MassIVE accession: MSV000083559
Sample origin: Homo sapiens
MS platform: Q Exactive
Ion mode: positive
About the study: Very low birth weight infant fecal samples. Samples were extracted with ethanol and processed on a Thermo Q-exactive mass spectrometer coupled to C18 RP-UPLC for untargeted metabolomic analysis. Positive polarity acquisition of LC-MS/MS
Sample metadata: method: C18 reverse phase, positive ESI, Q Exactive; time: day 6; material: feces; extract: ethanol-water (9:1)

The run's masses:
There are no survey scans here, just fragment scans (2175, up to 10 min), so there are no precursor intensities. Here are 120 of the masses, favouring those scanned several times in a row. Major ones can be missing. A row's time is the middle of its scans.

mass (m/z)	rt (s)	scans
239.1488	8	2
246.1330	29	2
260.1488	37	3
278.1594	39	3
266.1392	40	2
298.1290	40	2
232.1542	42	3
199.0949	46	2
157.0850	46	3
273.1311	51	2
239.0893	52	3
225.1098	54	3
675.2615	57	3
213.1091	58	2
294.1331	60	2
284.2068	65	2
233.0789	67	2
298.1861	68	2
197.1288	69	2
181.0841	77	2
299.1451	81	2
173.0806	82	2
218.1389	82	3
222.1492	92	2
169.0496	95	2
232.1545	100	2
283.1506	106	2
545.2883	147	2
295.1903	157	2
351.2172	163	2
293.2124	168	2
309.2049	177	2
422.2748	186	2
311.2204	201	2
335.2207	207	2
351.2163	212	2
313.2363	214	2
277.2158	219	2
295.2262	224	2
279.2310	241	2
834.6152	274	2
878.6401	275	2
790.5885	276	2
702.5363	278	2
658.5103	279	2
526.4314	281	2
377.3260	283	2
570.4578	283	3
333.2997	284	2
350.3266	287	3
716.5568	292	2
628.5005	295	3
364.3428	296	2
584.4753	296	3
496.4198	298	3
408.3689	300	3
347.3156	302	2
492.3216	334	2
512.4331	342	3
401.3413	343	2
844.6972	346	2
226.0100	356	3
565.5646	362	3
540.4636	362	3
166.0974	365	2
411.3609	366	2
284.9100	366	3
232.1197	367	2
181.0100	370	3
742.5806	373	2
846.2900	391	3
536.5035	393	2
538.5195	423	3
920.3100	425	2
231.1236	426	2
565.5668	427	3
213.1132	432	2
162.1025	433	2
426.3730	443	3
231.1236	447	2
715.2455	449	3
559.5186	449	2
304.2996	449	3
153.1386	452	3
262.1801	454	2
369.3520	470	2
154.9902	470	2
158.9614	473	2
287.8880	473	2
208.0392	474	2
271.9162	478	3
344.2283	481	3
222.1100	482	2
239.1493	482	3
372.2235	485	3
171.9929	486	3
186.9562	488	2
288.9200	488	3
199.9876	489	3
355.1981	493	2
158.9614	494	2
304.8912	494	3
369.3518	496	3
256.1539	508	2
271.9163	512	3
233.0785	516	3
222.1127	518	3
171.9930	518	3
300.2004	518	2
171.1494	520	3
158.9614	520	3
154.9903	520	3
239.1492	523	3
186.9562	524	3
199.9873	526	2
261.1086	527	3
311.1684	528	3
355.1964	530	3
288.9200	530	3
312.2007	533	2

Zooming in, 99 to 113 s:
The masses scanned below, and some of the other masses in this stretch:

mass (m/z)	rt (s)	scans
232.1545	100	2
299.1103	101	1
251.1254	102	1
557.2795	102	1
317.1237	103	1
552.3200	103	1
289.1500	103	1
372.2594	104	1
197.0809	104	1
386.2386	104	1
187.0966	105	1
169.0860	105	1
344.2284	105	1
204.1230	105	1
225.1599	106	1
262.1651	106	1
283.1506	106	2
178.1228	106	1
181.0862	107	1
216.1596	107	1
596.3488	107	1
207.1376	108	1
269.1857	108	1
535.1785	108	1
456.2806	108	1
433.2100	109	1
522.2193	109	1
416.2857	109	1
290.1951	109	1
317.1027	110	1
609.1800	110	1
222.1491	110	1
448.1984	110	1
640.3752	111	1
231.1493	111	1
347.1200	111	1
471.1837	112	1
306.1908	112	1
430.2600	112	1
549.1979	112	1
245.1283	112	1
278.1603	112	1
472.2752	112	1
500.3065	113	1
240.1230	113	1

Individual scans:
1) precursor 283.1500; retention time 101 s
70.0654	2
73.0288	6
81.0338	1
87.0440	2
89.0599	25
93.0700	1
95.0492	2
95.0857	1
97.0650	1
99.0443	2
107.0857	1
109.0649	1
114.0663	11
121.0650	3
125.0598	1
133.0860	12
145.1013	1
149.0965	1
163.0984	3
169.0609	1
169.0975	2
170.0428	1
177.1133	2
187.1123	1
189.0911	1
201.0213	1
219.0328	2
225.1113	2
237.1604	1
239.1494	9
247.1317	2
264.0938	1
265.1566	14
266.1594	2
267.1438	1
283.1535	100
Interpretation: Likely formula C13H24O5 ([M+Na]+, ion C13H24NaO5+). This scan alone may not settle the call. Estimated probability 0.72.
Fragment ions:
  283.1535 = precursor
  187.1123 = C13H15O+
  133.0860 = C6H13O3+
  125.0598 = C7H9O2+
  121.0650 = C8H9O+
  99.0443 = C5H7O2+
  95.0857 = C7H11+
  95.0492 = C6H7O+
  89.0599 = C4H9O2+
  87.0440 = C4H7O2+
  81.0338 = C5H5O+
  73.0288 = C3H5O2+

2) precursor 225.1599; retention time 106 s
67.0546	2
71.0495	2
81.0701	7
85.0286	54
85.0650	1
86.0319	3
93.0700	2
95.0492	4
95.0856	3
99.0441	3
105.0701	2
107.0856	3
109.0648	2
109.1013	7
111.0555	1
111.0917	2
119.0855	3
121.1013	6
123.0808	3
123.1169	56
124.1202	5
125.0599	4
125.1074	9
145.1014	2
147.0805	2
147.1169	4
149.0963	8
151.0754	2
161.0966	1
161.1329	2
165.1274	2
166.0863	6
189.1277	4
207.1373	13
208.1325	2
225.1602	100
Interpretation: Likely formula C12H20N2O2 ([M+H]+, ion C12H21N2O2+). This scan alone may not settle the call. Estimated probability 0.90.
Fragment ions:
  225.1602 = precursor
  166.0863 = C9H12NO2+
  149.0963 = C10H13O+
  147.1169 = C11H15+
  125.1074 = C7H13N2+
  125.0599 = C7H9O2+
  123.1169 = C9H15+
  123.0808 = C8H11O+
  121.1013 = C9H13+
  119.0855 = C9H11+
  109.1013 = C8H13+
  107.0856 = C8H11+
  105.0701 = C8H9+
  99.0441 = C5H7O2+
  95.0856 = C7H11+
  95.0492 = C6H7O+
  93.0700 = C7H9+
  85.0286 = C4H5O2+
  81.0701 = C6H9+

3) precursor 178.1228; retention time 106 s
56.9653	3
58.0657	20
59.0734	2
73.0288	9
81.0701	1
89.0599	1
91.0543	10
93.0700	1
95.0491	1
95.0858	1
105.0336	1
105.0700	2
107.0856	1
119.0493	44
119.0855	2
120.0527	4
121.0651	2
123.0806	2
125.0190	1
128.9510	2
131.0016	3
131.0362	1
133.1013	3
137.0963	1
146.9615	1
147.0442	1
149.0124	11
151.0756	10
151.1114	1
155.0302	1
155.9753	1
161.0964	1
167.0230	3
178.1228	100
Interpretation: [M]+ of C11H16NO; a weak lead is trimethyl(phenacyl)azanium, C[N+](C)(C)CC(=O)c1ccccc1 or something close to it. Estimated probability 0.51.
Fragment ions:
  178.1228 = precursor
  133.1013 = C10H13+
  121.0651 = C8H9O+
  119.0493 = C8H7O+
  91.0543 = C7H7+
  58.0657 = C3H8N+
Possible structures for C11H16NO [M]+ (probability):
  trimethyl(phenacyl)azanium, C[N+](C)(C)CC(=O)c1ccccc1, p=50%
  other, p=50%

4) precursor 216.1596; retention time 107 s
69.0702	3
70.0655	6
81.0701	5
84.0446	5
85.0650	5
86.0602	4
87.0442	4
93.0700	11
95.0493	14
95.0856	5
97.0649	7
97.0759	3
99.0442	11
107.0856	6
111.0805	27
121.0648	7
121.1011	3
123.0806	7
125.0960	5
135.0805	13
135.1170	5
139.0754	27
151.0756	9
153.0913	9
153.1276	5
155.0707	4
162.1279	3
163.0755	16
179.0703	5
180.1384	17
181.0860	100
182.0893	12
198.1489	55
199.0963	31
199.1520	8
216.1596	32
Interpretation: Ion formula probably C11H22NO3+. Estimated probability 0.90.
Fragment ions:
  216.1596 = precursor
  198.1489 = C11H20NO2+
  180.1384 = C11H18NO+
  153.1276 = C10H17O+
  153.0913 = C9H13O2+
  139.0754 = C8H11O2+
  135.1170 = C10H15+
  135.0805 = C9H11O+
  125.0960 = C8H13O+
  123.0806 = C8H11O+
  121.0648 = C8H9O+
  111.0805 = C7H11O+
  107.0856 = C8H11+
  99.0442 = C5H7O2+
  97.0649 = C6H9O+
  95.0856 = C7H11+
  95.0493 = C6H7O+
  93.0700 = C7H9+
  85.0650 = C5H9O+
  81.0701 = C6H9+

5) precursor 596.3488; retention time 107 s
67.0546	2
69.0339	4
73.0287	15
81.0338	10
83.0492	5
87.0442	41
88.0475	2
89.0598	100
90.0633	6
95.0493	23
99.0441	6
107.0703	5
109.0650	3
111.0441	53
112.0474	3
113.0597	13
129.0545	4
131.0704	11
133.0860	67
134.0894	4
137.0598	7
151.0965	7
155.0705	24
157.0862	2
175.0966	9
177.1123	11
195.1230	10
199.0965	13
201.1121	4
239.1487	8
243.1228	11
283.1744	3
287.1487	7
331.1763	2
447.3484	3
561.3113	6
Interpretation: By mass alone: 155.0705 C8H11O3+, 131.0704 C6H11O3+, 111.0441 C6H7O2+, 95.0493 C6H7O+, 89.0598 C4H9O2+, 87.0442 C4H7O2+, 83.0492 C5H7O+, 81.0338 C5H5O+, 73.0287 C3H5O2+. Commonly read as 89.0598 (polyethylene glycol unit), though other structures fit.

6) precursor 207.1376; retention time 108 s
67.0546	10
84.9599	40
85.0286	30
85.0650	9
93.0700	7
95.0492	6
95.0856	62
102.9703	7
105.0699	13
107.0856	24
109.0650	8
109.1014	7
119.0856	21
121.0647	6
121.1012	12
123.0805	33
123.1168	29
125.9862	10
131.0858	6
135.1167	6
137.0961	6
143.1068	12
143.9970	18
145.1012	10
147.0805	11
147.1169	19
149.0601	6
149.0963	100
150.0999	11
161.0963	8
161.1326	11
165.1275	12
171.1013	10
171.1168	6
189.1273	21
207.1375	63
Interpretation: Likely formula C13H18O2 ([M+H]+, ion C13H19O2+). Estimated probability 0.89.
Fragment ions:
  207.1375 = precursor
  189.1273 = C13H17O+
  171.1168 = C13H15+
  165.1275 = C11H17O+
  161.1326 = C12H17+
  161.0963 = C11H13O+
  149.0963 = C10H13O+
  149.0601 = C9H9O2+
  147.1169 = C11H15+
  147.0805 = C10H11O+
  145.1012 = C11H13+
  143.1068 = C8H15O2+
  137.0961 = C9H13O+
  135.1167 = C10H15+
  131.0858 = C10H11+
  123.1168 = C9H15+
  123.0805 = C8H11O+
  121.1012 = C9H13+
  121.0647 = C8H9O+
  119.0856 = C9H11+
  109.1014 = C8H13+
  109.0650 = C7H9O+
  107.0856 = C8H11+
  105.0699 = C8H9+
  95.0856 = C7H11+
  95.0492 = C6H7O+
  93.0700 = C7H9+
  85.0650 = C5H9O+
  85.0286 = C4H5O2+
  67.0546 = C5H7+
Possible structures for C13H18O2 [M+H]+ (probability):
  3,5,5-trimethyl-4-[(E)-3-oxobut-1-enyl]cyclohex-3-en-1-one, CC(=O)C=CC1=C(C)CC(=O)CC1(C)C, p=7%
  4-Oxo-b-ionone, CC(=O)C=CC1=C(C)C(=O)CCC1(C)C, p=3%
  other, p=90%

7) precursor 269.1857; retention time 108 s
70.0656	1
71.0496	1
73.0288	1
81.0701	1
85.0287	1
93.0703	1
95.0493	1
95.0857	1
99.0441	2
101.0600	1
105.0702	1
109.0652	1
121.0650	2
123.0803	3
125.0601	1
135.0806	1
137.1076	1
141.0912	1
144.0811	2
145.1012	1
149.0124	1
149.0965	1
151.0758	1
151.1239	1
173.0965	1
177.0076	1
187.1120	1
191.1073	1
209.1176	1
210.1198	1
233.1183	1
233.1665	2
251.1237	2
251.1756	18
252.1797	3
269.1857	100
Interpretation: Likely formula C14H24N2O3 ([M+H]+, ion C14H25N2O3+). Estimated probability 0.92.
Fragment ions:
  269.1857 = precursor
  251.1756 = C14H23N2O2+
  209.1176 = C12H17O3+
  191.1073 = C12H15O2+
  187.1120 = C13H15O+
  173.0965 = C12H13O+
  151.1239 = C9H15N2+
  151.0758 = C9H11O2+
  145.1012 = C11H13+
  144.0811 = C10H10N+
  137.1076 = C8H13N2+
  135.0806 = C9H11O+
  125.0601 = C7H9O2+
  123.0803 = C8H11O+
  121.0650 = C8H9O+
  109.0652 = C7H9O+
  105.0702 = C8H9+
  101.0600 = C5H9O2+
  99.0441 = C5H7O2+
  95.0857 = C7H11+
  95.0493 = C6H7O+
  93.0703 = C7H9+
  81.0701 = C6H9+
  73.0288 = C3H5O2+
  71.0496 = C4H7O+
  70.0656 = C4H8N+

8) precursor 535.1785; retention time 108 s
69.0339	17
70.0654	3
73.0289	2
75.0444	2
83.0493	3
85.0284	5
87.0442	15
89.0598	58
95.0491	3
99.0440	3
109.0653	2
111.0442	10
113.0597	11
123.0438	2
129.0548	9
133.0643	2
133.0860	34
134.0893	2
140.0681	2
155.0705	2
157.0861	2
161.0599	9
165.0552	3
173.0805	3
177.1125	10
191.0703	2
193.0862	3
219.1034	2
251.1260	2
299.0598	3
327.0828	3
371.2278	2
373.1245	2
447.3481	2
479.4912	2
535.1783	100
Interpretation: Likely formula C24H32O12 ([M+Na]+, ion C24H32NaO12+). This scan alone may not settle the call. Estimated probability 0.87.
Fragment ions:
  535.1783 = precursor
  327.0828 = C16H16NaO6+
  193.0862 = C11H13O3+
  177.1125 = C8H17O4+
  173.0805 = C8H13O4+
  165.0552 = C9H9O3+
  161.0599 = C10H9O2+
  155.0705 = C8H11O3+
  133.0860 = C6H13O3+
  129.0548 = C6H9O3+
  123.0438 = C7H7O2+
  113.0597 = C6H9O2+
  111.0442 = C6H7O2+
  99.0440 = C5H7O2+
  95.0491 = C6H7O+
  89.0598 = C4H9O2+
  87.0442 = C4H7O2+
  85.0284 = C4H5O2+
  83.0493 = C5H7O+
  69.0339 = C4H5O+
Possible structures for C24H32O12 [M+Na]+ (probability):
  COc1cc(C(OC2OC(CO)C(O)C(O)C2O)C(CO)c2cc(OC)c(O)c(OC)c2)ccc1O (in silico), p=11%
  other, p=89%

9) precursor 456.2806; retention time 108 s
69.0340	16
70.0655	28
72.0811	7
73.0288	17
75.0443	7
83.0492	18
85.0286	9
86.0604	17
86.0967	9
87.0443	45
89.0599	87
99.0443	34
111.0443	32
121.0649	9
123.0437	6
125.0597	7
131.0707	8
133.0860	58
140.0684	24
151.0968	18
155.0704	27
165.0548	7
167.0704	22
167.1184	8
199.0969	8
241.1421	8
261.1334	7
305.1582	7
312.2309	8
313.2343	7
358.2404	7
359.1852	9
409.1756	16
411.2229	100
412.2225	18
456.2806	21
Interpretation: Ion formula probably C20H42NO10+. This ion alone may not settle the call. Estimated probability 0.51.
Fragment ions:
  456.2806 = precursor
  411.2229 = C18H35O10+
  199.0969 = C10H15O4+
  167.0704 = C9H11O3+
  165.0548 = C9H9O3+
  155.0704 = C8H11O3+
  151.0968 = C6H15O4+
  133.0860 = C6H13O3+
  131.0707 = C6H11O3+
  125.0597 = C7H9O2+
  123.0437 = C7H7O2+
  121.0649 = C8H9O+
  111.0443 = C6H7O2+
  99.0443 = C5H7O2+
  89.0599 = C4H9O2+
  87.0443 = C4H7O2+
  86.0967 = C5H12N+
  86.0604 = C4H8NO+
  85.0286 = C4H5O2+
  83.0492 = C5H7O+
  75.0443 = C3H7O2+
  73.0288 = C3H5O2+
  72.0811 = C4H10N+
  70.0655 = C4H8N+
  69.0340 = C4H5O+

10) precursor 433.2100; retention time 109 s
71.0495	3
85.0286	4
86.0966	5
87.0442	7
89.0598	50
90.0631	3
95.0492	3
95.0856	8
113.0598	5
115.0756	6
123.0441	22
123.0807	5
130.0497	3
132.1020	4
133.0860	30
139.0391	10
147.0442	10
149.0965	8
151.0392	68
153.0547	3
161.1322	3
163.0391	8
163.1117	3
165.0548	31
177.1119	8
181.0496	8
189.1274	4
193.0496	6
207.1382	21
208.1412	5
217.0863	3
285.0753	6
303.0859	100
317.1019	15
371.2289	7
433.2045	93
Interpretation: By mass alone: 149.0965 C10H13O+, 139.0391 C7H7O3+, 133.0860 C6H13O3+, 123.0441 C7H7O2+, 115.0756 C6H11O2+, 95.0856 C7H11+, 89.0598 C4H9O2+, 87.0442 C4H7O2+, 86.0966 C5H12N+. Commonly read as 133.0860 (polyethylene glycol unit), 89.0598 (polyethylene glycol unit), though other structures fit.

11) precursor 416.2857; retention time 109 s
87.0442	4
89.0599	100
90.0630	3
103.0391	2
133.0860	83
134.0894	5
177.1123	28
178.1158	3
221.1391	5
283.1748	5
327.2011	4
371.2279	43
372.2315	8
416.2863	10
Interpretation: Likely formula C18H38O9 ([M+NH4]+, ion C18H42NO9+). Estimated probability 0.84.
Fragment ions:
  416.2863 = precursor
  371.2279 = C16H35O9+
  283.1748 = C12H27O7+
  221.1391 = C10H21O5+
  177.1123 = C8H17O4+
  133.0860 = C6H13O3+
  89.0599 = C4H9O2+
  87.0442 = C4H7O2+
Possible structures for C18H38O9 [M+NH4]+ (probability):
  3,6,9,12,15,18,21,24-octaoxahexacosan-1-ol, CCOCCOCCOCCOCCOCCOCCOCCOCCO, p=41%
  other, p=59%

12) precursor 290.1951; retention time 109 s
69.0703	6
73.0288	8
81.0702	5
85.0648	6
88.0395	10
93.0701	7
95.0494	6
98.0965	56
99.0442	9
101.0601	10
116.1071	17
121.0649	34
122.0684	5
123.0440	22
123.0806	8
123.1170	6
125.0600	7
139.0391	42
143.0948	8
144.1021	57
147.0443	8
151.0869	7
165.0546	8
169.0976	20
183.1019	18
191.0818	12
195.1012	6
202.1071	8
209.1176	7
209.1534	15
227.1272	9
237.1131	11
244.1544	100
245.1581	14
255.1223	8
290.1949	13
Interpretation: Ion formula probably C14H28NO5+. This scan alone may not settle the call. Estimated probability 0.68.
Fragment ions:
  290.1949 = precursor
  244.1544 = C12H22NO4+
  227.1272 = C12H19O4+
  209.1534 = C13H21O2+
  209.1176 = C12H17O3+
  202.1071 = C9H16NO4+
  195.1012 = C11H15O3+
  147.0443 = C9H7O2+
  144.1021 = C7H14NO2+
  139.0391 = C7H7O3+
  125.0600 = C7H9O2+
  123.1170 = C9H15+
  123.0806 = C8H11O+
  123.0440 = C7H7O2+
  121.0649 = C8H9O+
  116.1071 = C6H14NO+
  101.0601 = C5H9O2+
  99.0442 = C5H7O2+
  98.0965 = C6H12N+
  95.0494 = C6H7O+
  93.0701 = C7H9+
  88.0395 = C3H6NO2+
  85.0648 = C5H9O+
  81.0702 = C6H9+
  73.0288 = C3H5O2+
  69.0703 = C5H9+

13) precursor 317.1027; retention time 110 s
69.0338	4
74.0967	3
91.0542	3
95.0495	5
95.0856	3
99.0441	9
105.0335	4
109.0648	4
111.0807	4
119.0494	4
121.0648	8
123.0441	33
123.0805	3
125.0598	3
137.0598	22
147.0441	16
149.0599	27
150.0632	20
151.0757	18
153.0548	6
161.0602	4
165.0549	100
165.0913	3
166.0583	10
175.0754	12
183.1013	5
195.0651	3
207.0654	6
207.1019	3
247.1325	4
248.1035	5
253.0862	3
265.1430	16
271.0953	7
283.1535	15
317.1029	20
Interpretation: Likely formula C17H16O6 ([M+H]+, ion C17H17O6+). Estimated probability 0.93.
Fragment ions:
  317.1029 = precursor
  271.0953 = C16H15O4+
  207.0654 = C11H11O4+
  175.0754 = C11H11O2+
  165.0549 = C9H9O3+
  153.0548 = C8H9O3+
  151.0757 = C9H11O2+
  149.0599 = C9H9O2+
  147.0441 = C9H7O2+
  137.0598 = C8H9O2+
  123.0441 = C7H7O2+
  121.0648 = C8H9O+
  119.0494 = C8H7O+
  99.0441 = C5H7O2+
  95.0495 = C6H7O+
  69.0338 = C4H5O+

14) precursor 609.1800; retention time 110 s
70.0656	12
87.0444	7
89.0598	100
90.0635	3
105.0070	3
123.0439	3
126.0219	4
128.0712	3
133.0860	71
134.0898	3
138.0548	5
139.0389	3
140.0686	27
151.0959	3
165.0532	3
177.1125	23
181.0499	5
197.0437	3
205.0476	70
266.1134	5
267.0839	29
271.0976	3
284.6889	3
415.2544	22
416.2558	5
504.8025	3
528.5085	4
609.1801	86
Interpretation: By mass alone: 133.0860 C6H13O3+, 89.0598 C4H9O2+, 87.0444 C4H7O2+, 70.0656 C4H8N+. Commonly read as 133.0860 (polyethylene glycol unit), 89.0598 (polyethylene glycol unit), though other structures fit.

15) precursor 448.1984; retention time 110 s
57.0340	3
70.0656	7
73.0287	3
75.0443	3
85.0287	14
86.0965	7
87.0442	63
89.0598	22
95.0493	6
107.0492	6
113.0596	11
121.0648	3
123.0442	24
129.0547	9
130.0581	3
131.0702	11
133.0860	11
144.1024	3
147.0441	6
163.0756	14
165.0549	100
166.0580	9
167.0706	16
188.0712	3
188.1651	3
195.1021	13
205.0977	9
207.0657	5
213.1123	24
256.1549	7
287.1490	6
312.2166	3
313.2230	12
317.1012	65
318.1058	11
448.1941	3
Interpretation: By mass alone: 133.0860 C6H13O3+, 123.0442 C7H7O2+, 107.0492 C7H7O+, 95.0493 C6H7O+, 89.0598 C4H9O2+, 87.0442 C4H7O2+, 86.0965 C5H12N+, 85.0287 C4H5O2+, 70.0656 C4H8N+. Commonly read as 89.0598 (polyethylene glycol unit), though other structures fit.

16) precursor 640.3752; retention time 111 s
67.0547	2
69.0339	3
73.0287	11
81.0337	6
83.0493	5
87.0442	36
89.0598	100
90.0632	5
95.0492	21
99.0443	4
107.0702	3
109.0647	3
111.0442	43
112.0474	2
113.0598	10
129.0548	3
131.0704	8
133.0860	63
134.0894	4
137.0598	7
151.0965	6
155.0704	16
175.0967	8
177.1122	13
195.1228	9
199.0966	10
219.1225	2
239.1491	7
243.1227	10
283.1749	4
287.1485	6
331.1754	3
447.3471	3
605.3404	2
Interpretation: Ion formula probably C26H58NO16+. This ion alone may not settle the call. Estimated probability 0.54.
Fragment ions:
  287.1485 = C14H23O6+
  283.1749 = C12H27O7+
  243.1227 = C12H19O5+
  239.1491 = C10H23O6+
  199.0966 = C10H15O4+
  195.1228 = C8H19O5+
  177.1122 = C8H17O4+
  175.0967 = C8H15O4+
  155.0704 = C8H11O3+
  151.0965 = C6H15O4+
  137.0598 = C8H9O2+
  133.0860 = C6H13O3+
  131.0704 = C6H11O3+
  113.0598 = C6H9O2+
  111.0442 = C6H7O2+
  95.0492 = C6H7O+
  89.0598 = C4H9O2+
  87.0442 = C4H7O2+
  83.0493 = C5H7O+
  81.0337 = C5H5O+
  73.0287 = C3H5O2+

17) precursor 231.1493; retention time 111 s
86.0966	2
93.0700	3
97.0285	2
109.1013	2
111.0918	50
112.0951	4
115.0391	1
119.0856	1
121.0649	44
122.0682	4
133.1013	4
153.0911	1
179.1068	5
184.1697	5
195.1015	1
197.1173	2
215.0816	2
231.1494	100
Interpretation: Composition C14H19N2O+; not identified further. Estimated probability 0.99.
Fragment ions:
  231.1494 = precursor
  133.1013 = C10H13+
  121.0649 = C8H9O+
  111.0918 = C6H11N2+
  93.0700 = C7H9+

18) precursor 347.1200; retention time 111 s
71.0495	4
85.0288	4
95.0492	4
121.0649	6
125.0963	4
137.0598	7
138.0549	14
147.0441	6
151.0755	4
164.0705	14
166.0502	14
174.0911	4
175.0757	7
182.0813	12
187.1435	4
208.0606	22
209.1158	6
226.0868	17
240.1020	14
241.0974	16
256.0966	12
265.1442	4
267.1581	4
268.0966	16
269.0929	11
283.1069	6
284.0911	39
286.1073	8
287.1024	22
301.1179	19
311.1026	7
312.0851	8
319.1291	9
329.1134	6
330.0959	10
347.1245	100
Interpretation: By mass alone: 125.0963 C8H13O+, 121.0649 C8H9O+, 95.0492 C6H7O+, 85.0288 C4H5O2+, 71.0495 C4H7O+.

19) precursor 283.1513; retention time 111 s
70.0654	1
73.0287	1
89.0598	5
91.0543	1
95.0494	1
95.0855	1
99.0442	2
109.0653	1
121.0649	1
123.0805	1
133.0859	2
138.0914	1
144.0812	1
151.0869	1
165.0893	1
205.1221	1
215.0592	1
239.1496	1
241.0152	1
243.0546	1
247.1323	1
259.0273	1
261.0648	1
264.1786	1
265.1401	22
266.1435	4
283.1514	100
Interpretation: Likely formula C13H24O5 ([M+Na]+, ion C13H24NaO5+). This scan alone may not settle the call. Estimated probability 0.71.
Fragment ions:
  283.1514 = precursor
  265.1401 = C13H22NaO4+
  133.0859 = C6H13O3+
  123.0805 = C8H11O+
  121.0649 = C8H9O+
  99.0442 = C5H7O2+
  95.0494 = C6H7O+
  89.0598 = C4H9O2+

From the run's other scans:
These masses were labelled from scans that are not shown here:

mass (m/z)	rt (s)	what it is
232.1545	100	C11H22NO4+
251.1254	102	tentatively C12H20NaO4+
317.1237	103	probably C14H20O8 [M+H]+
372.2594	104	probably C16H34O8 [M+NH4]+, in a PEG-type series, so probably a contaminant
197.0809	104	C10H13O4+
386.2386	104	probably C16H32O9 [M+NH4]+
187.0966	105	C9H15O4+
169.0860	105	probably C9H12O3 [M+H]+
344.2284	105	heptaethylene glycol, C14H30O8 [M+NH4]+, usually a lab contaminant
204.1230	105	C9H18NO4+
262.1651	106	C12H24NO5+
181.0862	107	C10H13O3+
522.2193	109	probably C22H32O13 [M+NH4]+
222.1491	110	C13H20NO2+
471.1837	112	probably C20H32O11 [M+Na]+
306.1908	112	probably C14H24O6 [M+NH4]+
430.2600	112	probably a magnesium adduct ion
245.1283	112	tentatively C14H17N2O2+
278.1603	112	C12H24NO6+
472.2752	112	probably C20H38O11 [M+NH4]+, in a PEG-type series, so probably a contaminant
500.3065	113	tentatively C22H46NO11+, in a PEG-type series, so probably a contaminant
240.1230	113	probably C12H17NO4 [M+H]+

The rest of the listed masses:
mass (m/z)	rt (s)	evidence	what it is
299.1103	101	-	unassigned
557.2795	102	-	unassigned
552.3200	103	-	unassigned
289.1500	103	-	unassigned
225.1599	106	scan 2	probably C12H20N2O2 [M+H]+
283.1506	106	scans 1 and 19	probably C13H24O5 [M+Na]+
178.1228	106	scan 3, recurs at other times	tentatively trimethyl(phenacyl)azanium or an isomer, C11H16NO [M]+ (perhaps background, or a peak's tail)
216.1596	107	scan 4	tentatively C11H22NO3+
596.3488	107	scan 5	unassigned
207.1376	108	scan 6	probably C13H18O2 [M+H]+
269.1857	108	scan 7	probably C14H24N2O3 [M+H]+
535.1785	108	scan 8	probably C24H32O12 [M+Na]+
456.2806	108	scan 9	tentatively C20H42NO10+, in a PEG-type series, so probably a contaminant
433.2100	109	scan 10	unassigned
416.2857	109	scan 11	probably C18H38O9 [M+NH4]+, in a PEG-type series, so probably a contaminant
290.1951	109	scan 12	tentatively C14H28NO5+
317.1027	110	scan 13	probably C17H16O6 [M+H]+
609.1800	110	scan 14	unassigned
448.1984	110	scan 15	unassigned
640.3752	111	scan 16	tentatively C26H58NO16+
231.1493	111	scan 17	C14H19N2O+
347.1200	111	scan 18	unassigned
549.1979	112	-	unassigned